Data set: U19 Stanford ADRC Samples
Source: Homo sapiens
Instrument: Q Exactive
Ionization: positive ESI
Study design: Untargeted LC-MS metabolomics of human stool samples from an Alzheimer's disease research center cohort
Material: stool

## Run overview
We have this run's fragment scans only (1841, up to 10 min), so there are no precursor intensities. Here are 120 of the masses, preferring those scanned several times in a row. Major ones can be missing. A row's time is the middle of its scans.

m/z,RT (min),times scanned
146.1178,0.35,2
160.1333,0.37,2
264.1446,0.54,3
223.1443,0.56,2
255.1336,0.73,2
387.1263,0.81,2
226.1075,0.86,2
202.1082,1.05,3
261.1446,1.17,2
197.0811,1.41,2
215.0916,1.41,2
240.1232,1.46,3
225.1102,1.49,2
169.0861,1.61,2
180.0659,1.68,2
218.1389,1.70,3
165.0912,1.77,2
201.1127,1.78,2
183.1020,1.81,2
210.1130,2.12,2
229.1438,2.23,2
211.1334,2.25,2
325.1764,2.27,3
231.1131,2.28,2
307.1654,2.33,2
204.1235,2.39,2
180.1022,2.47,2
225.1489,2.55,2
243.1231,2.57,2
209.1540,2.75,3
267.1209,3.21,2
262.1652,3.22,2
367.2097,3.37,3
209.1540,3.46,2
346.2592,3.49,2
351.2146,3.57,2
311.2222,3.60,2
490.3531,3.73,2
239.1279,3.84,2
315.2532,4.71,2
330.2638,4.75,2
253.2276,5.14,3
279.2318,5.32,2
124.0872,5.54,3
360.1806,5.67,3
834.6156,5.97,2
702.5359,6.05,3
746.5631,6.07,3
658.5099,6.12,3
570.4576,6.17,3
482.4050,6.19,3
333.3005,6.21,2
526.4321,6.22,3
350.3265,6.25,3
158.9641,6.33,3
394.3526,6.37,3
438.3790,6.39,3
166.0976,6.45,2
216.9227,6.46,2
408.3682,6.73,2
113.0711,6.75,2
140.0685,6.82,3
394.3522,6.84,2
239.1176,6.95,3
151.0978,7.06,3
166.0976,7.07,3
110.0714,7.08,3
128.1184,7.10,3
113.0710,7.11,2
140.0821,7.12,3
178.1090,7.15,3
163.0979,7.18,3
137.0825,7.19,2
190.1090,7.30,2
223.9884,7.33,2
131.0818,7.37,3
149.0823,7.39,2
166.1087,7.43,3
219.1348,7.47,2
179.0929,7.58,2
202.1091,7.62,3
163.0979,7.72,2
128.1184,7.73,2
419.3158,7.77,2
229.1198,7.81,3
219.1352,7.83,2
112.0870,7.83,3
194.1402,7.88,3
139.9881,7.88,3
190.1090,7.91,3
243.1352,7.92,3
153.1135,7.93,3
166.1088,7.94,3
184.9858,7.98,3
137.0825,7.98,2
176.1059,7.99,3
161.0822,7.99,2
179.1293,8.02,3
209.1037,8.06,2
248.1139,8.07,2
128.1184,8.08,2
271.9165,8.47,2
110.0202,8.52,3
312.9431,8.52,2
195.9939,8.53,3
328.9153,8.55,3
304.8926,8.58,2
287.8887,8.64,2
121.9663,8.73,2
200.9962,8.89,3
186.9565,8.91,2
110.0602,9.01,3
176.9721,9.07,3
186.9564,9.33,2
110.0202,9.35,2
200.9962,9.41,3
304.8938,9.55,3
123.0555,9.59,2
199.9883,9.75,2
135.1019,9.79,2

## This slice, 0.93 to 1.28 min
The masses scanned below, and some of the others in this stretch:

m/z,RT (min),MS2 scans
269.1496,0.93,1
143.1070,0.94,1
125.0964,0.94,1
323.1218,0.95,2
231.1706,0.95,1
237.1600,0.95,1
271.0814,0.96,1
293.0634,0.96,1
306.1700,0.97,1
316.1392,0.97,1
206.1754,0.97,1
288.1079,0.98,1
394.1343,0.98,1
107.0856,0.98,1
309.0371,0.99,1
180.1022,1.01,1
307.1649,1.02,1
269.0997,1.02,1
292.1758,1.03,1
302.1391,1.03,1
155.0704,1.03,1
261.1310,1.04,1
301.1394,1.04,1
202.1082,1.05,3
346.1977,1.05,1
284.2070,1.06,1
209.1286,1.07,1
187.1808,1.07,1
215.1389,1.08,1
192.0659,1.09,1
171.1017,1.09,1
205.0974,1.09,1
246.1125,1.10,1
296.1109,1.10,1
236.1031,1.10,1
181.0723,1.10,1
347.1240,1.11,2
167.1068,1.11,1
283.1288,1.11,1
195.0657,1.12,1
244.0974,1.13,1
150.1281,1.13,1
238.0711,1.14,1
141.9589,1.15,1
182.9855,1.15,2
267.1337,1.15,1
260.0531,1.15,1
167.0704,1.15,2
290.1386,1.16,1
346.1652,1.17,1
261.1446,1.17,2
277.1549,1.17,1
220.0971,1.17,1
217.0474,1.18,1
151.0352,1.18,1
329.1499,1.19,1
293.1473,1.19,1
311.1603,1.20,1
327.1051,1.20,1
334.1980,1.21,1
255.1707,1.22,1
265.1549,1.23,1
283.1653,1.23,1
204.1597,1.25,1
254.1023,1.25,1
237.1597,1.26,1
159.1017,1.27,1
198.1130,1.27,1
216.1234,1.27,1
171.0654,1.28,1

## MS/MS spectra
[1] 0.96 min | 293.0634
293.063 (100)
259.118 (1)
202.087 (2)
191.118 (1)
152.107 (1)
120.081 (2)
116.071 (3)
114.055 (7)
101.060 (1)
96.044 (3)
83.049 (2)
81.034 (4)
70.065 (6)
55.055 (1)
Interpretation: By mass alone: 116.071 C5H10NO2+, 114.055 C5H8NO2+, 101.060 C5H9O2+, 96.044 C5H6NO+, 83.049 C5H7O+, 81.034 C5H5O+, 70.065 C4H8N+, 55.055 C4H7+. Commonly read as 70.065 (proline immonium), though other structures fit.

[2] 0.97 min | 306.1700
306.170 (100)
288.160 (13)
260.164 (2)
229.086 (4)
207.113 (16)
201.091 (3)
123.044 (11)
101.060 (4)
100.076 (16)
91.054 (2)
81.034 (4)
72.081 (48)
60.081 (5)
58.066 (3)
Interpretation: Ion formula probably C17H24NO4+. Confidence 0.87.
Assigned peaks:
- 58.066: C3H8N+
- 60.081: C3H10N+
- 72.081: C4H10N+
- 81.034: C5H5O+
- 91.054: C7H7+
- 100.076: C5H10NO+
- 101.060: C5H9O2+
- 123.044: C7H7O2+
- 201.091: C13H13O2+
- 229.086: C14H13O3+
- 260.164: C16H22NO2+
- 288.160: C17H22NO3+
- 306.170: C17H24NO4+ precursor

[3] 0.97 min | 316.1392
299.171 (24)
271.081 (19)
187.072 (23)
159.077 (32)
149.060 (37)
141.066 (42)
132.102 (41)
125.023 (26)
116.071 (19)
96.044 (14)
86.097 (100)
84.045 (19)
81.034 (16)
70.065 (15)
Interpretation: Losses from the precursor: C2H7N to 271.081. By mass alone: 159.077 C6H11N2O3+, 141.066 C6H9N2O2+, 132.102 C6H14NO2+, 125.023 C6H5O3+, 116.071 C5H10NO2+, 96.044 C5H6NO+, 86.097 C5H12N+, 84.045 C4H6NO+, 81.034 C5H5O+, 70.065 C4H8N+. Commonly read as 86.097 (leucine or isoleucine immonium), 84.045 (glutamate or glutamine fragment), though other structures fit.

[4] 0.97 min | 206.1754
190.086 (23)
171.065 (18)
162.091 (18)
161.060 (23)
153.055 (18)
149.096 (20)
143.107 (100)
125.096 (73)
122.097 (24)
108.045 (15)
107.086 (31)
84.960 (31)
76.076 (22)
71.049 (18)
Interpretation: The ion is C10H24NO3+.

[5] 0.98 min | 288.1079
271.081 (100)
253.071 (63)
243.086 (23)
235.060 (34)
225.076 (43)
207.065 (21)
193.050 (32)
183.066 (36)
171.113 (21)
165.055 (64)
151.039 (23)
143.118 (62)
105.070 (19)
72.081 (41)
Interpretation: The ion is C12H18NO7+. Confidence 0.99.
Assigned peaks:
- 105.070: C8H9+
- 151.039: C8H7O3+
- 165.055: C9H9O3+
- 183.066: C9H11O4+
- 193.050: C10H9O4+
- 207.065: C11H11O4+
- 225.076: C11H13O5+
- 235.060: C12H11O5+
- 243.086: C11H15O6+
- 253.071: C12H13O6+
- 271.081: C12H15O7+

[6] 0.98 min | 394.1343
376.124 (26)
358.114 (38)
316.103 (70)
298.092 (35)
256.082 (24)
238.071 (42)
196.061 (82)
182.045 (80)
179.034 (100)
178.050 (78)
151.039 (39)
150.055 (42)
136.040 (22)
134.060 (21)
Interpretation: The ion is C15H24NO11+. Confidence 1.00.
Assigned peaks:
- 134.060: C8H8NO+
- 136.040: C7H6NO2+
- 150.055: C8H8NO2+
- 151.039: C8H7O3+
- 178.050: C9H8NO3+
- 179.034: C9H7O4+
- 182.045: C8H8NO4+
- 196.061: C9H10NO4+
- 256.082: C11H14NO6+
- 298.092: C13H16NO7+
- 316.103: C13H18NO8+
- 358.114: C15H20NO9+
- 376.124: C15H22NO10+

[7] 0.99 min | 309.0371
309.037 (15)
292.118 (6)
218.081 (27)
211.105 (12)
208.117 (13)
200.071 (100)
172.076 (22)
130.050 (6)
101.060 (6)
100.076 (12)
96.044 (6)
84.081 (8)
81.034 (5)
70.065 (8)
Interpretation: The ion is C12H14KO7+. This ion alone may not settle the call. Much of the strong signal is not assigned to this ion.

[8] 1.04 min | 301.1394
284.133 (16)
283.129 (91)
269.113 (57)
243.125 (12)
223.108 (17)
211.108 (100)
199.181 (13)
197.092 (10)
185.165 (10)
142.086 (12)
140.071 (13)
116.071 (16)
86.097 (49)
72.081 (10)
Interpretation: Likely formula C13H20N2O6 ([M+H]+, ion C13H21N2O6+). Confidence 0.80.
Assigned peaks:
- 72.081: C4H10N+
- 86.097: C5H12N+
- 116.071: C5H10NO2+
- 140.071: C7H10NO2+
- 142.086: C7H12NO2+
- 185.165: C10H21N2O+
- 197.092: C9H13N2O3+
- 211.108: C10H15N2O3+
- 223.108: C11H15N2O3+
- 269.113: C12H17N2O5+
- 283.129: C13H19N2O5+

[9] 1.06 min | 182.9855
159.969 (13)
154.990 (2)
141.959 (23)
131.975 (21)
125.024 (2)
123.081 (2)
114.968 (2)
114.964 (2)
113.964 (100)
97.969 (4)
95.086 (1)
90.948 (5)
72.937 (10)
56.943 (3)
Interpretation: Likely inorganic or metal-containing ion. Confidence 0.80.

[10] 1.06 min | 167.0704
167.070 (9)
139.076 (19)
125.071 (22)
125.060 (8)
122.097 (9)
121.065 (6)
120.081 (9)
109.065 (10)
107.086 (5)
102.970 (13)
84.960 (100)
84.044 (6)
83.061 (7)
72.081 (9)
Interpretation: Likely formula C9H10O3 ([M+H]+, ion C9H11O3+). Much of the strong signal is not assigned to this ion.

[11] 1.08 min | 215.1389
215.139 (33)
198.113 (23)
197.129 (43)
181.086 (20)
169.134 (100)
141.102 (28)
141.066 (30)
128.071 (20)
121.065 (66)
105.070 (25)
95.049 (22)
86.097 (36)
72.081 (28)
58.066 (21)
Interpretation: Likely formula C10H18N2O3 ([M+H]+, ion C10H19N2O3+). Confidence 0.85.
Assigned peaks:
- 58.066: C3H8N+
- 72.081: C4H10N+
- 86.097: C5H12N+
- 95.049: C6H7O+
- 105.070: C8H9+
- 121.065: C8H9O+
- 128.071: C6H10NO2+
- 141.066: C6H9N2O2+
- 141.102: C7H13N2O+
- 169.134: C9H17N2O+
- 197.129: C10H17N2O2+
- 198.113: C10H16NO3+
- 215.139: C10H19N2O3+ precursor

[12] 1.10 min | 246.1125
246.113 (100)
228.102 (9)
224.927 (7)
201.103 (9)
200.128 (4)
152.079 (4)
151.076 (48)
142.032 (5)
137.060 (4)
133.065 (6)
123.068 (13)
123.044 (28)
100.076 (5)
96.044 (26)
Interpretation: The ion is C14H16NO3+. Confidence 0.98.
Assigned peaks:
- 96.044: C5H6NO+
- 100.076: C5H10NO+
- 123.044: C7H7O2+
- 123.068: C7H9NO+•
- 133.065: C9H9O+
- 137.060: C8H9O2+
- 151.076: C9H11O2+
- 228.102: C14H14NO2+
- 246.113: C14H16NO3+ precursor

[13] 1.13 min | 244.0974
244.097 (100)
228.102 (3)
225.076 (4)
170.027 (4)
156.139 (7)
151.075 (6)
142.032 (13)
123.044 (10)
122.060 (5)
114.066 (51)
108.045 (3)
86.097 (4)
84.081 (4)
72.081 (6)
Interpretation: Ion formula probably C14H14NO3+. This scan alone may not settle the call.

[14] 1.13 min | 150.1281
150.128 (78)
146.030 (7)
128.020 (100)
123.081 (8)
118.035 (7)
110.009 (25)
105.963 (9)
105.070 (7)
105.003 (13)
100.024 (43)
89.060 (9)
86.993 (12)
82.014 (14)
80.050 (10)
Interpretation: Ion formula probably C10H16N+. This ion alone may not settle the call. Much of the strong signal is not assigned to this ion.

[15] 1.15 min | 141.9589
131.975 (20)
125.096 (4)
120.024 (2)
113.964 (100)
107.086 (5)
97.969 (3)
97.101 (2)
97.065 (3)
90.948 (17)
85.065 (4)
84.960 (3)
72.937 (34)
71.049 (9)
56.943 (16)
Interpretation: Likely inorganic or metal-containing ion. Confidence 0.80.

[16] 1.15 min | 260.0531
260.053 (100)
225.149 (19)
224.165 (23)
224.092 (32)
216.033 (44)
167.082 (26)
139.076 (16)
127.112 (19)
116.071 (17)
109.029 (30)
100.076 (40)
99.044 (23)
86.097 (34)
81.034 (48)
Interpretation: The ion is C11H11NNaO5+. This ion alone may not settle the call.

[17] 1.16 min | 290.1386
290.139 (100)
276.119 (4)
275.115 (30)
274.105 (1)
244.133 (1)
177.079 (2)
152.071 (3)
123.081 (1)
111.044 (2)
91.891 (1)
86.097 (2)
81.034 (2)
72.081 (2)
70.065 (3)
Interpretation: Likely formula C16H19NO4 ([M+H]+, ion C16H20NO4+). This scan alone may not settle the call. Confidence 0.76.
Assigned peaks:
- 70.065: C4H8N+
- 72.081: C4H10N+
- 81.034: C5H5O+
- 86.097: C5H12N+
- 111.044: C6H7O2+
- 123.081: C8H11O+
- 152.071: C8H10NO2+
- 244.133: C15H18NO2+
- 275.115: C15H17NO4+•
- 290.139: C16H20NO4+ precursor

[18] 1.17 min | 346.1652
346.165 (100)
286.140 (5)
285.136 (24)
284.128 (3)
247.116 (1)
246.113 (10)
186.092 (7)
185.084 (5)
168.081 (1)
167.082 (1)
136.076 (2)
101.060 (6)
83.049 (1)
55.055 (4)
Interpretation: Ion formula probably C19H24NO5+. This scan alone may not settle the call. Confidence 0.70.
Assigned peaks:
- 55.055: C4H7+
- 83.049: C5H7O+
- 101.060: C5H9O2+
- 136.076: C8H10NO+
- 168.081: C12H10N+
- 185.084: C12H11NO+•
- 186.092: C12H12NO+
- 246.113: C14H16NO3+
- 284.128: C17H18NO3+
- 285.136: C17H19NO3+•
- 346.165: C19H24NO5+ precursor

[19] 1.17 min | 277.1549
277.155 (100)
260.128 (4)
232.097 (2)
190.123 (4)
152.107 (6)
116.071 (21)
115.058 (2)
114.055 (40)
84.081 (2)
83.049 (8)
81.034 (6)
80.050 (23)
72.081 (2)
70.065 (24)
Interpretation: [M]+ of C15H21N2O3; best candidate, uncertain: O=C(O)C1CCCN1C(=O)CCCC[n+]1ccccc1. Confidence 0.68. Likely class: Carboxylic acids and derivatives.
Possible structures for C15H21N2O3 [M]+ (probability):
- O=C(O)C1CCCN1C(=O)CCCC[n+]1ccccc1: 0.68
- other: 0.32
Assigned peaks:
- 70.065: C4H8N+
- 72.081: C4H10N+
- 80.050: C5H6N+
- 81.034: C5H5O+
- 83.049: C5H7O+
- 84.081: C5H10N+
- 114.055: C5H8NO2+
- 116.071: C5H10NO2+
- 152.107: C9H14NO+
- 190.123: C12H16NO+
- 232.097: C13H14NO3+
- 260.128: C15H18NO3+
- 277.155: C15H21N2O3+ precursor

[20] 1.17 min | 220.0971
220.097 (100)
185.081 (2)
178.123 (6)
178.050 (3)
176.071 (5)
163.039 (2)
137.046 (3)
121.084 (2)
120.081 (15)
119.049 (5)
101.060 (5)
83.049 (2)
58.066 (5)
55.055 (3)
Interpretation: Ion formula probably C12H14NO3+. Confidence 0.83.
Assigned peaks:
- 55.055: C4H7+
- 58.066: C3H8N+
- 83.049: C5H7O+
- 101.060: C5H9O2+
- 119.049: C8H7O+
- 120.081: C8H10N+
- 163.039: C9H7O3+
- 176.071: C10H10NO2+
- 178.050: C9H8NO3+
- 220.097: C12H14NO3+ precursor

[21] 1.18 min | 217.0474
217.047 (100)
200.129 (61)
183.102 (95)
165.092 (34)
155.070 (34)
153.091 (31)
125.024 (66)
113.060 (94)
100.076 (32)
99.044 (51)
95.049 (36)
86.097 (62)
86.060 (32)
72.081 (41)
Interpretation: By mass alone: 125.024 C6H5O3+, 113.060 C6H9O2+, 100.076 C5H10NO+, 99.044 C5H7O2+, 95.049 C6H7O+, 86.060 C4H8NO+, 72.081 C4H10N+.

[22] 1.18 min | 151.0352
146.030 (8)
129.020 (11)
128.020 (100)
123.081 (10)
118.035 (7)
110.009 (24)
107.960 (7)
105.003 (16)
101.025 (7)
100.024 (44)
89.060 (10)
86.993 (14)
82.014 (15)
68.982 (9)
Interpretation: Likely magnesium adduct ion: MgC5H7N2O2+. Confidence 0.79.

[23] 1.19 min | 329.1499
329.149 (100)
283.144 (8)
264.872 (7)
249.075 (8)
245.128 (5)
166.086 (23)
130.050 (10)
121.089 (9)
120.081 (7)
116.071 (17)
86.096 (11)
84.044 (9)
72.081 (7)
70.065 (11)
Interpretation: Likely formula C18H20N2O4 ([M+H]+, ion C18H21N2O4+). Confidence 0.83.
Assigned peaks:
- 70.065: C4H8N+
- 72.081: C4H10N+
- 84.044: C4H6NO+
- 86.096: C5H12N+
- 116.071: C5H10NO2+
- 120.081: C8H10N+
- 121.089: C8H11N+•
- 130.050: C5H8NO3+
- 166.086: C9H12NO2+
- 245.128: C14H17N2O2+
- 283.144: C17H19N2O2+
- 329.149: C18H21N2O4+ precursor

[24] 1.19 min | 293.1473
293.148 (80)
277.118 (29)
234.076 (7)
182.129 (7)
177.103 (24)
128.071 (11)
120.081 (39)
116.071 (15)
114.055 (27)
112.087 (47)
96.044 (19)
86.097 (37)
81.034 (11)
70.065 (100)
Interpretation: Ion formula probably C13H22N2NaO4+. This ion alone may not settle the call. Confidence 0.85.
Assigned peaks:
- 70.065: C4H8N+
- 81.034: C5H5O+
- 86.097: C5H12N+
- 96.044: C5H6NO+
- 114.055: C5H8NO2+
- 116.071: C5H10NO2+
- 120.081: C8H10N+
- 128.071: C6H10NO2+
- 177.103: C10H13N2O+
- 293.148: C13H22N2NaO4+ precursor

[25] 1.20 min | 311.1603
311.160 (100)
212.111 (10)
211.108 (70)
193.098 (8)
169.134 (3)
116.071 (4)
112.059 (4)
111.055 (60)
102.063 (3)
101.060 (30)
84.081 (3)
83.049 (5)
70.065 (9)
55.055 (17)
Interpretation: The ion is C15H23N2O5+. Confidence 0.94. Likely class: Carboxylic acids and derivatives. This scan alone may not settle the call.
Assigned peaks:
- 55.055: C4H7+
- 70.065: C4H8N+
- 83.049: C5H7O+
- 84.081: C5H10N+
- 101.060: C5H9O2+
- 111.055: C5H7N2O+
- 116.071: C5H10NO2+
- 169.134: C9H17N2O+
- 193.098: C10H13N2O2+
- 211.108: C10H15N2O3+
- 311.160: C15H23N2O5+ precursor

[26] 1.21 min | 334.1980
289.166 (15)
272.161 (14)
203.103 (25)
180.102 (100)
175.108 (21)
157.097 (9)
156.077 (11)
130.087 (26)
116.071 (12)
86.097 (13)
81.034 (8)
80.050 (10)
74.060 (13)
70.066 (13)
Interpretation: Likely formula C14H27N3O6 ([M+H]+, ion C14H28N3O6+). Confidence 0.96.
Assigned peaks:
- 70.066: C4H8N+
- 74.060: C3H8NO+
- 80.050: C5H6N+
- 81.034: C5H5O+
- 86.097: C5H12N+
- 116.071: C5H10NO2+
- 130.087: C6H12NO2+
- 156.077: C6H10N3O2+
- 157.097: C7H13N2O2+
- 175.108: C7H15N2O3+
- 180.102: C10H14NO2+
- 203.103: C8H15N2O4+
- 272.161: C12H22N3O4+

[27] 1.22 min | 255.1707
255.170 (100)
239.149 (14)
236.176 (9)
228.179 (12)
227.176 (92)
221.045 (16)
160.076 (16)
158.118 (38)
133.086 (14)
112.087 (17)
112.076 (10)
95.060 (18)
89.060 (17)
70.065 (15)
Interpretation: Ion formula probably C13H23N2O3+. Confidence 0.87.
Assigned peaks:
- 70.065: C4H8N+
- 95.060: C5H7N2+
- 112.076: C6H10NO+
- 158.118: C8H16NO2+
- 160.076: C10H10NO+
- 227.176: C12H23N2O2+
- 255.170: C13H23N2O3+ precursor

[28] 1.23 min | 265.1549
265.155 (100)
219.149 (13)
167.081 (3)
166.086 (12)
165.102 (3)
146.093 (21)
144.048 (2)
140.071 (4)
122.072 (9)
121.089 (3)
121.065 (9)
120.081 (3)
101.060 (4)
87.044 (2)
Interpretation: Likely formula C14H20N2O3 ([M+H]+, ion C14H21N2O3+). This scan alone may not settle the call. Confidence 0.78.
Assigned peaks:
- 87.044: C4H7O2+
- 101.060: C5H9O2+
- 120.081: C8H10N+
- 121.065: C8H9O+
- 121.089: C8H11N+•
- 140.071: C7H10NO2+
- 165.102: C9H13N2O+
- 166.086: C9H12NO2+
- 167.081: C8H11N2O2+
- 219.149: C13H19N2O+
- 265.155: C14H21N2O3+ precursor

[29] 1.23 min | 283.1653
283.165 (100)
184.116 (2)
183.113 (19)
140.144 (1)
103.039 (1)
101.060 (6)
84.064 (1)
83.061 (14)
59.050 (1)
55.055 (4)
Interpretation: Ion formula probably C14H23N2O4+. Confidence 0.62.
Possible structures for C14H23N2O4 [M]+ (probability):
- Cc1n(CCCCC(=O)O)cc[n+]1CCCCC(=O)O (in silico): 0.16
- other: 0.84
Assigned peaks:
- 55.055: C4H7+
- 83.061: C4H7N2+
- 101.060: C5H9O2+
- 103.039: C4H7O3+
- 183.113: C9H15N2O2+
- 283.165: C14H23N2O4+ precursor

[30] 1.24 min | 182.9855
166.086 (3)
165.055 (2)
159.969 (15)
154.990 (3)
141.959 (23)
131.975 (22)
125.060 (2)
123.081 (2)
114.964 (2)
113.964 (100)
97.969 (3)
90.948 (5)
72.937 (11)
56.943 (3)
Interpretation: Likely inorganic or metal-containing ion. Confidence 0.80.

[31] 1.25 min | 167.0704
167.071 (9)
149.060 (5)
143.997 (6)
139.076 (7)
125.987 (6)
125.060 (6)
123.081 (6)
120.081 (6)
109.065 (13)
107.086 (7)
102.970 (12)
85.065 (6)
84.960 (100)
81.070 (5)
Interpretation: Likely formula C9H10O3 ([M+H]+, ion C9H11O3+). Much of the strong signal is not assigned to this ion.

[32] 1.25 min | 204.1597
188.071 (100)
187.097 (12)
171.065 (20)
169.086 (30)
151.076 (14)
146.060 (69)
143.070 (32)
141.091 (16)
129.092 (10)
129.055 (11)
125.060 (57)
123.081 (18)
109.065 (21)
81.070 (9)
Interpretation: Ion formula probably C10H22NO3+. This ion alone may not settle the call. Much of the strong signal is not assigned to this ion.

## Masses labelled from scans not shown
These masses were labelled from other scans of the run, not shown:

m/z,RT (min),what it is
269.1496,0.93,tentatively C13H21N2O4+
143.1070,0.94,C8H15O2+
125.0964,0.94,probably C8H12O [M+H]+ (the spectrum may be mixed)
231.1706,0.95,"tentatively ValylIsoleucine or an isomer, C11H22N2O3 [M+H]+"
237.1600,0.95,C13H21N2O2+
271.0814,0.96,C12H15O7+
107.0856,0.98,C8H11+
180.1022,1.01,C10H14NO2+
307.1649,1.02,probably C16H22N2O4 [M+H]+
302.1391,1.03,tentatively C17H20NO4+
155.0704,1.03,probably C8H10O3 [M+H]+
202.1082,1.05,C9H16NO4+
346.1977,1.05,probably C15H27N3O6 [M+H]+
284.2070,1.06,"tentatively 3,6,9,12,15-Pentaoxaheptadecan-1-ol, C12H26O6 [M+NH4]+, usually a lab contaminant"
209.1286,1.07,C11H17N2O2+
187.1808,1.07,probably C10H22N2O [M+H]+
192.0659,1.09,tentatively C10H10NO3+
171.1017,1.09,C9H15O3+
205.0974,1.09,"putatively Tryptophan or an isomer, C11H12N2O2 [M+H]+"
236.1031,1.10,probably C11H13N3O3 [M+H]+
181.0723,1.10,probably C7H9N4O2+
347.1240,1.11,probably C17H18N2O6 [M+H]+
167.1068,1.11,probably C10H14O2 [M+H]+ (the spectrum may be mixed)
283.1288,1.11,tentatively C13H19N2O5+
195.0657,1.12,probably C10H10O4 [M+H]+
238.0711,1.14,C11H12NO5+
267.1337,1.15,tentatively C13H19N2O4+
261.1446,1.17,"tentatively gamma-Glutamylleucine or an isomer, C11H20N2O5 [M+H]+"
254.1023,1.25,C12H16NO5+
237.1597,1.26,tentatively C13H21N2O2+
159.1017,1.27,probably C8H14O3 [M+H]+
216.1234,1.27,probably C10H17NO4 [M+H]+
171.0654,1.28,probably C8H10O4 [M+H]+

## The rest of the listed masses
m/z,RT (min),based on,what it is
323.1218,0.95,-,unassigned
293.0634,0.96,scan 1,unassigned
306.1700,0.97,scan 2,tentatively C17H24NO4+
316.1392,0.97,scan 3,unassigned
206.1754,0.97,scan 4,probably C10H24NO3+
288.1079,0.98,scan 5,C12H18NO7+
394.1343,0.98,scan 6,C15H24NO11+
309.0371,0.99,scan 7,probably C12H14KO7+ (the spectrum may be mixed)
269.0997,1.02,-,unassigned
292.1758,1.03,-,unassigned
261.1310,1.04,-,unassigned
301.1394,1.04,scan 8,probably C13H20N2O6 [M+H]+
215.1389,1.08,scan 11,probably C10H18N2O3 [M+H]+
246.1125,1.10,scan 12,C14H16NO3+
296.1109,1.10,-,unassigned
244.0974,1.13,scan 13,tentatively C14H14NO3+
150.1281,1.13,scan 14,tentatively C10H16N+ (the spectrum may be mixed)
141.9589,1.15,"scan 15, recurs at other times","probably an inorganic or metal-containing ion (perhaps background, or a peak's tail)"
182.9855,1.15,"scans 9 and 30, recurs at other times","probably an inorganic or metal-containing ion (perhaps background, or a peak's tail)"
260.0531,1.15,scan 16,probably C11H11NNaO5+
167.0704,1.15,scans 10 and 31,probably C9H10O3 [M+H]+ (the spectrum may be mixed)
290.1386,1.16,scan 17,probably C16H19NO4 [M+H]+
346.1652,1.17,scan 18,tentatively C19H24NO5+
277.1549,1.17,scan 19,"tentatively O=C(O)C1CCCN1C(=O)CCCC[n+]1ccccc1, C15H21N2O3 [M]+"
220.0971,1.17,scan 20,tentatively C12H14NO3+
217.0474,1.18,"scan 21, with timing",probably [M+Na]+ of the molecule that gives 195.0657 (C10H10O4)
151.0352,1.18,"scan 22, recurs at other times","probably a magnesium adduct ion (perhaps background, or a peak's tail)"
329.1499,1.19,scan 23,probably C18H20N2O4 [M+H]+
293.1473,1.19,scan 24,tentatively C13H22N2NaO4+
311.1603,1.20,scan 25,probably C15H23N2O5+
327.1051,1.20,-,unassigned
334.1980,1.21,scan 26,probably C14H27N3O6 [M+H]+
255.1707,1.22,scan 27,tentatively C13H23N2O3+
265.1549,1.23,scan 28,probably C14H20N2O3 [M+H]+
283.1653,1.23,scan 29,tentatively C14H23N2O4+
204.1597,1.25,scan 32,tentatively C10H22NO3+ (the spectrum may be mixed)
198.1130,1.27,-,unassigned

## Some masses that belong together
- At 1.12 min, 2 masses probably come from one molecule, C10H10O4: 195.0657 [M+H]+ and 217.0474 [M+Na]+.